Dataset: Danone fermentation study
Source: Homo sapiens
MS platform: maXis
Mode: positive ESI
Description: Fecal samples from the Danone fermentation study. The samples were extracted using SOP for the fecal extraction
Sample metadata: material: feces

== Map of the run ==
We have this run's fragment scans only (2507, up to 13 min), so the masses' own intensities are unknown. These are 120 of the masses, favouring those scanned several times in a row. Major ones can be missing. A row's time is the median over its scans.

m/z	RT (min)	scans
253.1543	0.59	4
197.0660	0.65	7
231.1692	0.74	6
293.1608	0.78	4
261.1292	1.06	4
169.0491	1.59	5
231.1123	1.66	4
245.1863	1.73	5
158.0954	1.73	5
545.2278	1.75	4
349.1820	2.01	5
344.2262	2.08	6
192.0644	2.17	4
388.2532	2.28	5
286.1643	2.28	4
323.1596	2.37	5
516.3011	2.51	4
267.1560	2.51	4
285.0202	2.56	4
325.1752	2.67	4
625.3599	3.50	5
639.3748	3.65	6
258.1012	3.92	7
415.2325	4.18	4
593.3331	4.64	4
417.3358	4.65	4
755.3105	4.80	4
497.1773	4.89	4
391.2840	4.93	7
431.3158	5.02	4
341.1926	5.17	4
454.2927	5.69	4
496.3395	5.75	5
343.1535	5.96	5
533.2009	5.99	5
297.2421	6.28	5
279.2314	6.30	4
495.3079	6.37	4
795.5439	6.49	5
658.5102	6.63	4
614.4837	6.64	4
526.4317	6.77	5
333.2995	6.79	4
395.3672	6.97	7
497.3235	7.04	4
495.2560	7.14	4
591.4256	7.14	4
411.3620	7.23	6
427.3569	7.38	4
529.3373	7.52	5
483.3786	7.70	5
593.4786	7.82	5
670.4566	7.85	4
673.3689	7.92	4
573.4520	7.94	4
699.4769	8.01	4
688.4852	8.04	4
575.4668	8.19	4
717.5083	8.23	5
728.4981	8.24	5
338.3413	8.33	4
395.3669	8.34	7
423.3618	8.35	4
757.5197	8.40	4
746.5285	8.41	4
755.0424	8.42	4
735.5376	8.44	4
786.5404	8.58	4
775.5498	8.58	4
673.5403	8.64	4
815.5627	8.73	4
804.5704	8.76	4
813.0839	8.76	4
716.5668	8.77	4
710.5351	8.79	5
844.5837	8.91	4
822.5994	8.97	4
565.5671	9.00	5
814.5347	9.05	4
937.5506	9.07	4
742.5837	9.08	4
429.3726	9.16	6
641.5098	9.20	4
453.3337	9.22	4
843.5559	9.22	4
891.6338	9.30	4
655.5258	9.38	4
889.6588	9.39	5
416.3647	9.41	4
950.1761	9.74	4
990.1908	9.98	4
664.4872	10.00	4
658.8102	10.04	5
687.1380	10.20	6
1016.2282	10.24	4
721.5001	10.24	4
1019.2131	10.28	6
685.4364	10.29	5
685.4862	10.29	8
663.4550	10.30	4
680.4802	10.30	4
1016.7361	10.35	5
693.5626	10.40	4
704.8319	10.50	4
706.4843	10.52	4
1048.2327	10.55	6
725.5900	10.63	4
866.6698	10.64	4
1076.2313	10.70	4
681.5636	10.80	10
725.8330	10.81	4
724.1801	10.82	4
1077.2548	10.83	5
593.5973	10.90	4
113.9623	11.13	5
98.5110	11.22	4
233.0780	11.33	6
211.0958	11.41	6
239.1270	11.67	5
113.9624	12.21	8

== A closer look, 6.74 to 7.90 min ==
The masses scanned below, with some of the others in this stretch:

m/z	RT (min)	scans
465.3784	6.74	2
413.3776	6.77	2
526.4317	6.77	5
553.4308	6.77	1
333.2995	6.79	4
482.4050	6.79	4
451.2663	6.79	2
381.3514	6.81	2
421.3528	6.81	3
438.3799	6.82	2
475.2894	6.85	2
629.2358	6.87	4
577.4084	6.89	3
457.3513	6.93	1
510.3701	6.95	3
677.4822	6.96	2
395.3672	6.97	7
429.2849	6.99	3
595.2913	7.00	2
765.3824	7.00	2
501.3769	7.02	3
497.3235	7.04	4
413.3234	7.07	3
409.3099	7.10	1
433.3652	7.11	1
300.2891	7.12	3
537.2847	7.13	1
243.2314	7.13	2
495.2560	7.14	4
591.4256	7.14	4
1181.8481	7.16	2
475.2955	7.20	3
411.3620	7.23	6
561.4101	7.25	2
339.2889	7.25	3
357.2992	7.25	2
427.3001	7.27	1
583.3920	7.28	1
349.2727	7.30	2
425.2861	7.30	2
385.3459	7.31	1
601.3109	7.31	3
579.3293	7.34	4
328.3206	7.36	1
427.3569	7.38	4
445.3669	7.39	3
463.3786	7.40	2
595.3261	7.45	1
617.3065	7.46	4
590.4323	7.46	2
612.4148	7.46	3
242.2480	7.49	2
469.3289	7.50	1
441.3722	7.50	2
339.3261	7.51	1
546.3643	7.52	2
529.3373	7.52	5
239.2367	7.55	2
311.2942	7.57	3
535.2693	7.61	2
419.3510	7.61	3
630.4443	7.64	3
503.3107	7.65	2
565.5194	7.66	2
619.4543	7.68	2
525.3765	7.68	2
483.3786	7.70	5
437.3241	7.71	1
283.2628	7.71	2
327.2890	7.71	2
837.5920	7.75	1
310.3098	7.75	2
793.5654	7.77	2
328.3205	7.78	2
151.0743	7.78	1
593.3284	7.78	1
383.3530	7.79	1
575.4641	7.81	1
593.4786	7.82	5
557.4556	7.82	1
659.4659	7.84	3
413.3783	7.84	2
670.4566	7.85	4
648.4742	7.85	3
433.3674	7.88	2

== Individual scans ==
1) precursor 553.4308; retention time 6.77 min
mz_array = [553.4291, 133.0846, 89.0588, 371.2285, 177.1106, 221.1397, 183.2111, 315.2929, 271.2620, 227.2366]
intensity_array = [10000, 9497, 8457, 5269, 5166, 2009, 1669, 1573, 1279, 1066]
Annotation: Likely formula C29H60O9 ([M+H]+, ion C29H61O9+). Class: Organooxygen compounds. A better scan would help confirm this.
Candidates for C29H60O9 [M+H]+, with the chance of each:
CCCCCCCCCCCCCOCCOCCOCCOCCOCCOCCOCCOCCO, p=0.25
other, p=0.75
Fragment ions:
89.0588 = C4H9O2+
133.0846 = C6H13O3+
177.1106 = C8H17O4+
227.2366 = C15H31O+
271.2620 = C17H35O2+
553.4291 = precursor

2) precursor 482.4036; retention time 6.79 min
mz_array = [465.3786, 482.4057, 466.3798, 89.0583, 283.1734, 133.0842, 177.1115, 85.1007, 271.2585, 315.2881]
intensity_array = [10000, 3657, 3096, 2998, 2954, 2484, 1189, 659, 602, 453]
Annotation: Tentative composition C25H56NO7+. A better scan would help confirm this.
Candidates for C25H52O7 [M+NH4]+, with the chance of each:
CCCCCCCCCCCCCOCCOCCOCCOCCOCCOCCO, p=0.27
CC(C)CCCCCCCCCCOCCOCCOCCOCCOCCOCCO, p=0.04
other, p=0.69
Fragment ions:
85.1007 = C6H13+
283.1734 = C12H27O7+
465.3786 = C25H53O7+
482.4057 = precursor

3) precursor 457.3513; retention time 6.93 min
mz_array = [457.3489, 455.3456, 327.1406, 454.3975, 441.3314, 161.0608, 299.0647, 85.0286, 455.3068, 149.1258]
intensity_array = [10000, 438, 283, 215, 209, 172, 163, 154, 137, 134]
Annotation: Fragments with one fitting formula: 85.0286 C4H5O2+.

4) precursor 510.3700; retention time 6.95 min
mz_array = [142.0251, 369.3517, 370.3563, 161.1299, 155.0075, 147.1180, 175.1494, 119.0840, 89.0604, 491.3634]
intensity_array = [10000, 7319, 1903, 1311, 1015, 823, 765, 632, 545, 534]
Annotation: [M+H]+ of C29H52NO4P; a weak lead is CC(C)CCCC(C)C1CCC2C3CC=C4CC(OP(=O)(O)OCCN)CCC4(C)C3CCC12C or something close to it. A better scan would help confirm this.
Candidates for C29H52NO4P [M+H]+, with the chance of each:
CC(C)CCCC(C)C1CCC2C3CC=C4CC(OP(=O)(O)OCCN)CCC4(C)C3CCC12C, p=0.14
other, p=0.86
Fragment ions:
119.0840 = C9H11+
142.0251 = C2H9NO4P+

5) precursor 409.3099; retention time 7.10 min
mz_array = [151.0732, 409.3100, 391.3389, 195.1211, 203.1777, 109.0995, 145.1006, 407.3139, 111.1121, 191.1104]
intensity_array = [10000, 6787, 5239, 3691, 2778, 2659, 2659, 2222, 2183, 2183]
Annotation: Tentative composition C28H41O2+. Some main peaks are unassigned, so the spectrum may be mixed.

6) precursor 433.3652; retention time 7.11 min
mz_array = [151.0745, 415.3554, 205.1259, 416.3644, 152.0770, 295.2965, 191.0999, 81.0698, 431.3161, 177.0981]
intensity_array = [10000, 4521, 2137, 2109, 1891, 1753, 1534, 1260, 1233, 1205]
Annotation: Ion formula C28H49O3+; adduct and structure open. A better scan would help confirm this.
Candidates for C28H48O3 [M+H]+, with the chance of each:
gamma-tocopherylquinone, CC1=C(C)C(=O)C(CCC(C)(O)CCCC(C)CCCC(C)CCCC(C)C)=CC1=O, p=0.16
beta-Tocopheryl quinone, CC1=CC(=O)C(C)=C(CCC(C)(O)CCCC(C)CCCC(C)CCCC(C)C)C1=O, p=0.14
other, p=0.70
Fragment ions:
81.0698 = C6H9+
151.0745 = C9H11O2+
295.2965 = C20H39O+
415.3554 = C28H47O2+
416.3644 = C28H48O2+•

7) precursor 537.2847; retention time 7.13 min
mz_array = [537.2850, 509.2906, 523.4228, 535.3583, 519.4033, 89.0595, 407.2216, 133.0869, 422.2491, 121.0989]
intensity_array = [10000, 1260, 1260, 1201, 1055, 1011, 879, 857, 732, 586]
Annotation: Tentative composition C33H37N4O3+. A better scan would help confirm this.

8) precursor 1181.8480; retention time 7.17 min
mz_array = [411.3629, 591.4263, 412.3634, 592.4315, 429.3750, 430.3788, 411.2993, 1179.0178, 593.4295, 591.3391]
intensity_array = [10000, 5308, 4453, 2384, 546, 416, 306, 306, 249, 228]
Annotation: Ion formula C70H117O14+; adduct and structure open. Some main peaks are unassigned, so the spectrum may be mixed.

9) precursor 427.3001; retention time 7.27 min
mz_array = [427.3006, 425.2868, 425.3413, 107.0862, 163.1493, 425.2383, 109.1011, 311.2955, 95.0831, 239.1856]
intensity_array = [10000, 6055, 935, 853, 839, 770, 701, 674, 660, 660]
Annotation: Fragments with one fitting formula: 109.1011 C8H13+.

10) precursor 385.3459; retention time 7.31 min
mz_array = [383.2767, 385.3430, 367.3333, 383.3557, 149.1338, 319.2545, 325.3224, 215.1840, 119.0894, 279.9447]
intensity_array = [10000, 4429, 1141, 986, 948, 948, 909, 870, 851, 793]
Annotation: Tentative composition C27H45O+.

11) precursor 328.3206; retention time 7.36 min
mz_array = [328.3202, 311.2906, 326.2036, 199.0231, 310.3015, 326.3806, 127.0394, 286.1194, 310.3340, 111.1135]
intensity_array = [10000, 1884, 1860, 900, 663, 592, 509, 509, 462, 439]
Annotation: Ion formula C20H42NO2+; adduct and structure open.

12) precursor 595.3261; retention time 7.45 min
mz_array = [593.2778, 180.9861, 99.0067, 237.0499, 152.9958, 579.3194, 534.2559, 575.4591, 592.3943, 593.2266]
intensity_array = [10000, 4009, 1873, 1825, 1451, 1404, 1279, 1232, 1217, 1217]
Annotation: Fragments with one fitting formula: 99.0067 C4H3O3+.

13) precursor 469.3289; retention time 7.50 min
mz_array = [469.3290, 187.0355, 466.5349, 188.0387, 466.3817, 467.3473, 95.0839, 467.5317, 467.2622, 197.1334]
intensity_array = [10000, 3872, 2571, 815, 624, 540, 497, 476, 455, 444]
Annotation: Tentative composition C30H45O4+. A better scan would help confirm this.

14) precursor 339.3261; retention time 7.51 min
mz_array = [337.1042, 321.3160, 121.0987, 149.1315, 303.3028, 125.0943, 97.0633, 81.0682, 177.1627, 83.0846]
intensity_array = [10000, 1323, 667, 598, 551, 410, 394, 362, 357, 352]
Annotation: Tentative composition C22H43O2+. Some main peaks are unassigned, so the spectrum may be mixed.

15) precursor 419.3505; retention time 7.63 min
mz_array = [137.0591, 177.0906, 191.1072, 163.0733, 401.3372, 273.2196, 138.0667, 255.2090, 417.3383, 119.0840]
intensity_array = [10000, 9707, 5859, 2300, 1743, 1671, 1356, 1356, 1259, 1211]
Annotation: Likely formula C27H46O3 ([M+H]+, ion C27H47O3+). A better scan would help confirm this.
Candidates for C27H46O3 [M+H]+, with the chance of each:
Cc1cc(O)cc2c1OC(C)(CCCC(C)CCCC(C)CCCC(C)CO)CC2, p=0.44
other, p=0.56
Fragment ions:
119.0840 = C9H11+
137.0591 = C8H9O2+
138.0667 = C8H10O2+•
177.0906 = C11H13O2+
273.2196 = C19H29O+
401.3372 = C27H45O2+

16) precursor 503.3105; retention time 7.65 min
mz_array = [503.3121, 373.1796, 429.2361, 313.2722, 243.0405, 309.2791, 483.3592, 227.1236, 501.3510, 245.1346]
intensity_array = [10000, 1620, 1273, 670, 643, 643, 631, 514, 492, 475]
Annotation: Not annotated.

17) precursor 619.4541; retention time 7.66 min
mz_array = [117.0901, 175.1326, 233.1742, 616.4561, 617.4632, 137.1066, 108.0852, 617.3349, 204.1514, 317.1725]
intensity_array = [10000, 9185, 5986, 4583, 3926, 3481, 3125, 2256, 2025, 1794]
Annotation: Fragments with one fitting formula: 137.1066 C8H13N2+.

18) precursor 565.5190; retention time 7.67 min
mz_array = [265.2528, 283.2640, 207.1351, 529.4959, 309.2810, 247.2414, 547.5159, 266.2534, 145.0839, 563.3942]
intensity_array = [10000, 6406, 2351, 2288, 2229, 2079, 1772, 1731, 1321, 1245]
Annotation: Ion formula C36H69O4+; adduct and structure open. A better scan would help confirm this.

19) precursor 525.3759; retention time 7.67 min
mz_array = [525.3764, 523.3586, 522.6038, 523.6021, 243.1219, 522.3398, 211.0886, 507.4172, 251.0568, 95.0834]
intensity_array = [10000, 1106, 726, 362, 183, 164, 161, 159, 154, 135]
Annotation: Ion formula C28H54NaO7+; adduct and structure open. A better scan would help confirm this.

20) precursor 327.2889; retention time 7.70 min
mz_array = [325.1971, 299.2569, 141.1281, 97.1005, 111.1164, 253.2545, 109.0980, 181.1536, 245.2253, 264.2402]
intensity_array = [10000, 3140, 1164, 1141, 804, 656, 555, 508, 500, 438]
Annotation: Tentative composition C20H39O3+. A better scan would help confirm this. Some main peaks are unassigned, so the spectrum may be mixed.

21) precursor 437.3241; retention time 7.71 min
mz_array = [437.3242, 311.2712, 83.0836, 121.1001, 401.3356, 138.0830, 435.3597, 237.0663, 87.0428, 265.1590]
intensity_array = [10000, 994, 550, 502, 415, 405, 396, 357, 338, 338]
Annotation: Tentative composition C26H45O5+. A better scan would help confirm this.

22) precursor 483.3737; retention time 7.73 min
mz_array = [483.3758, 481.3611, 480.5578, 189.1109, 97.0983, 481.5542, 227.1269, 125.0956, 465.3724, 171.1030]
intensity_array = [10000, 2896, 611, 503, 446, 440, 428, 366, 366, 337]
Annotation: Fragments with one fitting formula: 125.0956 C8H13O+.

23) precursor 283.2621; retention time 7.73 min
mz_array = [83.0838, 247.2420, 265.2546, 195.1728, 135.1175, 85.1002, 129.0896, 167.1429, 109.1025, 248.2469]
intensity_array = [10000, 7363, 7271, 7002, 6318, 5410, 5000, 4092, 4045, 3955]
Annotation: Ion formula C18H35O2+; adduct and structure open.

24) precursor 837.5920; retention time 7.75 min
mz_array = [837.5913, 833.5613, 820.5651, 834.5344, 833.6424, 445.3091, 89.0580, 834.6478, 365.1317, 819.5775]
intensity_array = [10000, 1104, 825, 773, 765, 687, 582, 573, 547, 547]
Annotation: Neutral losses: NH3 to 820.5651, H2O to 819.5775.

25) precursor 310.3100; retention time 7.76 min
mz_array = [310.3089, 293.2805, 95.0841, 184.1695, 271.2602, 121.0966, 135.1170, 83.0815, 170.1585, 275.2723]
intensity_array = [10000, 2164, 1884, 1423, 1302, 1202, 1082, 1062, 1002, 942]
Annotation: Tentative composition C20H40NO+.

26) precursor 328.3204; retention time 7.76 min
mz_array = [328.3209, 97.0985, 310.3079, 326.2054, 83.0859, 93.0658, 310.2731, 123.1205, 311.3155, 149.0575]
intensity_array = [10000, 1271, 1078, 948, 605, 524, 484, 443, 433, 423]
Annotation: Ion formula C20H42NO2+; adduct and structure open.

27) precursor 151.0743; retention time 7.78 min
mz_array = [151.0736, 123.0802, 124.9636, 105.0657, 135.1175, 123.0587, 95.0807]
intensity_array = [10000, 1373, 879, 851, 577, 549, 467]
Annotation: Tentative composition C9H11O2+. A better scan would help confirm this.

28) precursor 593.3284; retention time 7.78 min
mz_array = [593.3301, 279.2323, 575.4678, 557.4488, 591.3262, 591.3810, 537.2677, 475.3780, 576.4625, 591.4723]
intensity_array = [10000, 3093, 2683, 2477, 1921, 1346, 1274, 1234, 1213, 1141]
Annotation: No confident match or formula.

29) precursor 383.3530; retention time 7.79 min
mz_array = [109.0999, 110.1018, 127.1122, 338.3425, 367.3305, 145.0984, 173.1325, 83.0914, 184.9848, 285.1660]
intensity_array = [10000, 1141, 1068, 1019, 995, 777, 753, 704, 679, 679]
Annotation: Ion formula C24H47O3+; adduct and structure open. A better scan would help confirm this.
Fragment ions:
109.0999 = C8H13+
173.1325 = C13H17+

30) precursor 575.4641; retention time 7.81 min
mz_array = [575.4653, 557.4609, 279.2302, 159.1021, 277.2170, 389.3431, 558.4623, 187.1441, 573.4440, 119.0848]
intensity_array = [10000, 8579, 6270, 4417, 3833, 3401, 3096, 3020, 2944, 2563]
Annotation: Fragments with one fitting formula: 119.0848 C9H11+.

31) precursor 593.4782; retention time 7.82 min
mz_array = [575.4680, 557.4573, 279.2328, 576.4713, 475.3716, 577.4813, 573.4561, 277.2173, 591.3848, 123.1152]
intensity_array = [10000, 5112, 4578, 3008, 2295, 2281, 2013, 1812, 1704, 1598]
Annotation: Tentative composition C36H65O6+.

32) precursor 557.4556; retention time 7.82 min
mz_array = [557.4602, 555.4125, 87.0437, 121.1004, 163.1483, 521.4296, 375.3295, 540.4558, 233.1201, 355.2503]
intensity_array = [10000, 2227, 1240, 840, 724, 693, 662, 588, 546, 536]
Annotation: Fragments with one fitting formula: 121.1004 C9H13+, 87.0437 C4H7O2+.

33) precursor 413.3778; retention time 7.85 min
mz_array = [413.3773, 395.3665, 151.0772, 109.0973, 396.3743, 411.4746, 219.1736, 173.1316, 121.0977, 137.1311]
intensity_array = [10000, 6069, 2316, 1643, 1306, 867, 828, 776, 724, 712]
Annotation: Tentative composition C29H49O+.
Candidates for C29H48O [M+H]+, with the chance of each:
24-Methylenelophenol, C=C(CCC(C)C1CCC2C3=CCC4C(C)C(O)CCC4(C)C3CCC21C)C(C)C, p=0.25
4,4-dimethyl-8,14-cholestadien-3beta-ol, CC(C)CCCC(C)C1CC=C2C3=C(CCC21C)C1(C)CCC(O)C(C)(C)C1CC3, p=0.08
4,4-dimethyl-5alpha-cholesta-8,24-dien-3beta-ol, CC(C)=CCCC(C)C1CCC2C3=C(CCC21C)C1(C)CCC(O)C(C)(C)C1CC3, p=0.05
4alpha-Methylfecosterol, C=C(CCC(C)C1CCC2C3=C(CCC21C)C1(C)CCC(O)C(C)C1CC3)C(C)C, p=0.04
CC(C)=CCCC(C)C1CCC2C3=C(CCC21C)C1(C)CC(C)(C)C(O)CC1CC3, p=0.04
other, p=0.54
Fragment ions:
137.1311 = C10H17+
173.1316 = C13H17+
219.1736 = C15H23O+
395.3665 = C29H47+
396.3743 = C29H48+•
413.3773 = precursor

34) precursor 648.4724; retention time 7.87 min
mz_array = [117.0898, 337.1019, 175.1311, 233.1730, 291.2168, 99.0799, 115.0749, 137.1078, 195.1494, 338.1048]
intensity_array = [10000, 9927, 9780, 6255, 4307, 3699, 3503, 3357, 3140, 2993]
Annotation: Fragments with one fitting formula: 115.0749 C6H11O2+, 99.0799 C6H11O+.

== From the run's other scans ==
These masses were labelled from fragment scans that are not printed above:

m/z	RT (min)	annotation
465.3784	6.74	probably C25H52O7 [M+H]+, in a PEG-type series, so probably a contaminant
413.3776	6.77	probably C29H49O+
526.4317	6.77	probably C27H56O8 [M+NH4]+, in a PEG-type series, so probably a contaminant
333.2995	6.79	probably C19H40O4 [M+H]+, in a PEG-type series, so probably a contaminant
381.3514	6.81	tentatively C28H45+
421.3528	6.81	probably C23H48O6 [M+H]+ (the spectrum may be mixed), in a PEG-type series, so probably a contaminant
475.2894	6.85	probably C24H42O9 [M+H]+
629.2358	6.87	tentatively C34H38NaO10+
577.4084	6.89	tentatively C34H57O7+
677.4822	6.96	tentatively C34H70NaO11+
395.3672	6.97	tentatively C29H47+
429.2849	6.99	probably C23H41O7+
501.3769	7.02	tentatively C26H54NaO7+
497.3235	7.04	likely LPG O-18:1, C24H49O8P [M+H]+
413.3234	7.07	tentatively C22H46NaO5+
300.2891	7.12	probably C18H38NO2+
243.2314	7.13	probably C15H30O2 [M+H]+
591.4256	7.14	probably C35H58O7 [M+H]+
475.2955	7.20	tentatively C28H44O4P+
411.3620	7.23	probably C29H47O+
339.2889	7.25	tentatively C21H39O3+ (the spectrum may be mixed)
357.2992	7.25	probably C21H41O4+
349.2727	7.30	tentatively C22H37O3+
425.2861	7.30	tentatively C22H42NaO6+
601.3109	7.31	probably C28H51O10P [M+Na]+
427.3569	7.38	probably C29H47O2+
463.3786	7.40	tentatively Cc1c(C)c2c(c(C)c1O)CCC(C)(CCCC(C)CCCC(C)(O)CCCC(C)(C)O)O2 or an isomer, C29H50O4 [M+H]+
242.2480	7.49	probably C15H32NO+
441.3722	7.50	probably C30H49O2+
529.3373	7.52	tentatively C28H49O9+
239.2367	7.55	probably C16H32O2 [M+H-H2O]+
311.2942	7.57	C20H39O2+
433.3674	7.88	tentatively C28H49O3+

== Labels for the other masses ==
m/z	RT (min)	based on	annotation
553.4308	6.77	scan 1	probably C29H60O9 [M+H]+, in a PEG-type series, so probably a contaminant
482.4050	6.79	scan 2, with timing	probably [M+NH4]+ of the molecule that gives 465.3784 (C25H52O7), in a PEG-type series, so probably a contaminant
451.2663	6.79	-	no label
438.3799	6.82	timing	probably [M+NH4]+ of the molecule that gives 421.3528 (C23H48O6), in a PEG-type series, so probably a contaminant
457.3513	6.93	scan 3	no label
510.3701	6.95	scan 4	tentatively CC(C)CCCC(C)C1CCC2C3CC=C4CC(OP(=O)(O)OCCN)CCC4(C)C3CCC12C or an isomer, C29H52NO4P [M+H]+
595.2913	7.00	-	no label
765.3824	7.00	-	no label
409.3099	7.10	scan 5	tentatively C28H41O2+ (the spectrum may be mixed)
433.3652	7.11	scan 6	probably C28H49O3+
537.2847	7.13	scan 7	tentatively C33H37N4O3+
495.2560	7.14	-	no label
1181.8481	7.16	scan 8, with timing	probably [2M+H]+ of the molecule that gives 591.4256 (C35H58O7)
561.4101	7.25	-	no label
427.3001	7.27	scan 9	no label
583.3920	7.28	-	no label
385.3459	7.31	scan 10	tentatively C27H45O+
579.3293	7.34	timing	probably [M+H]+ of the molecule that gives 601.3109 (C28H51O10P)
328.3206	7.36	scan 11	probably C20H42NO2+
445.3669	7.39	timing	probably [M+H-H2O]+ of the molecule that gives 463.3786 (C29H50O4)
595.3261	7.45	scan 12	no label
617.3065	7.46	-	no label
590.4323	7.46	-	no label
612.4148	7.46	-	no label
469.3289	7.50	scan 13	tentatively C30H45O4+
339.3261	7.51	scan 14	tentatively C22H43O2+ (the spectrum may be mixed)
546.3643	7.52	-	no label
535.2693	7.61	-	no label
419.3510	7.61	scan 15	probably C27H46O3 [M+H]+
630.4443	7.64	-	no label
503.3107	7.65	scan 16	no label
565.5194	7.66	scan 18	probably C36H69O4+
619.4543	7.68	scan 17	no label
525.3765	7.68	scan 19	probably C28H54NaO7+
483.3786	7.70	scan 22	no label
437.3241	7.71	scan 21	tentatively C26H45O5+
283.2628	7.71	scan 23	probably C18H35O2+
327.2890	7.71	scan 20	tentatively C20H39O3+ (the spectrum may be mixed)
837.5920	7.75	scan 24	no label
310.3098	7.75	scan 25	tentatively C20H40NO+
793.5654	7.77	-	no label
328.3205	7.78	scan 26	probably C20H42NO2+
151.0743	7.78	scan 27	tentatively C9H11O2+
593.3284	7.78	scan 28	no label
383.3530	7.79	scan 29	probably C24H47O3+
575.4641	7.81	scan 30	no label
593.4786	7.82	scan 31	tentatively C36H65O6+
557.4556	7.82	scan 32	no label
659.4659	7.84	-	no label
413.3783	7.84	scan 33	tentatively C29H49O+
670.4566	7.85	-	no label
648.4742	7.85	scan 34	no label

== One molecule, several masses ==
- At 6.74 min, 2 masses probably come from one molecule, C25H52O7, in a PEG-type series, so probably a contaminant: 465.3784 [M+H]+ and 482.4050 [M+NH4]+.
- At 6.81 min, 2 masses probably come from one molecule, C23H48O6, in a PEG-type series, so probably a contaminant: 421.3528 [M+H]+ and 438.3799 [M+NH4]+.
- At 7.14 min, 2 masses probably come from one molecule, C35H58O7: 591.4256 [M+H]+ and 1181.8481 [2M+H]+.
- At 7.31 min, 2 masses probably come from one molecule, C28H51O10P: 601.3109 [M+Na]+ and 579.3293 [M+H]+.
- At 7.40 min, 2 masses probably come from one molecule, tentatively Cc1c(C)c2c(c(C)c1O)CCC(C)(CCCC(C)CCCC(C)(O)CCCC(C)(C)O)O2 or an isomer (C29H50O4): 463.3786 [M+H]+ and 445.3669 [M+H-H2O]+.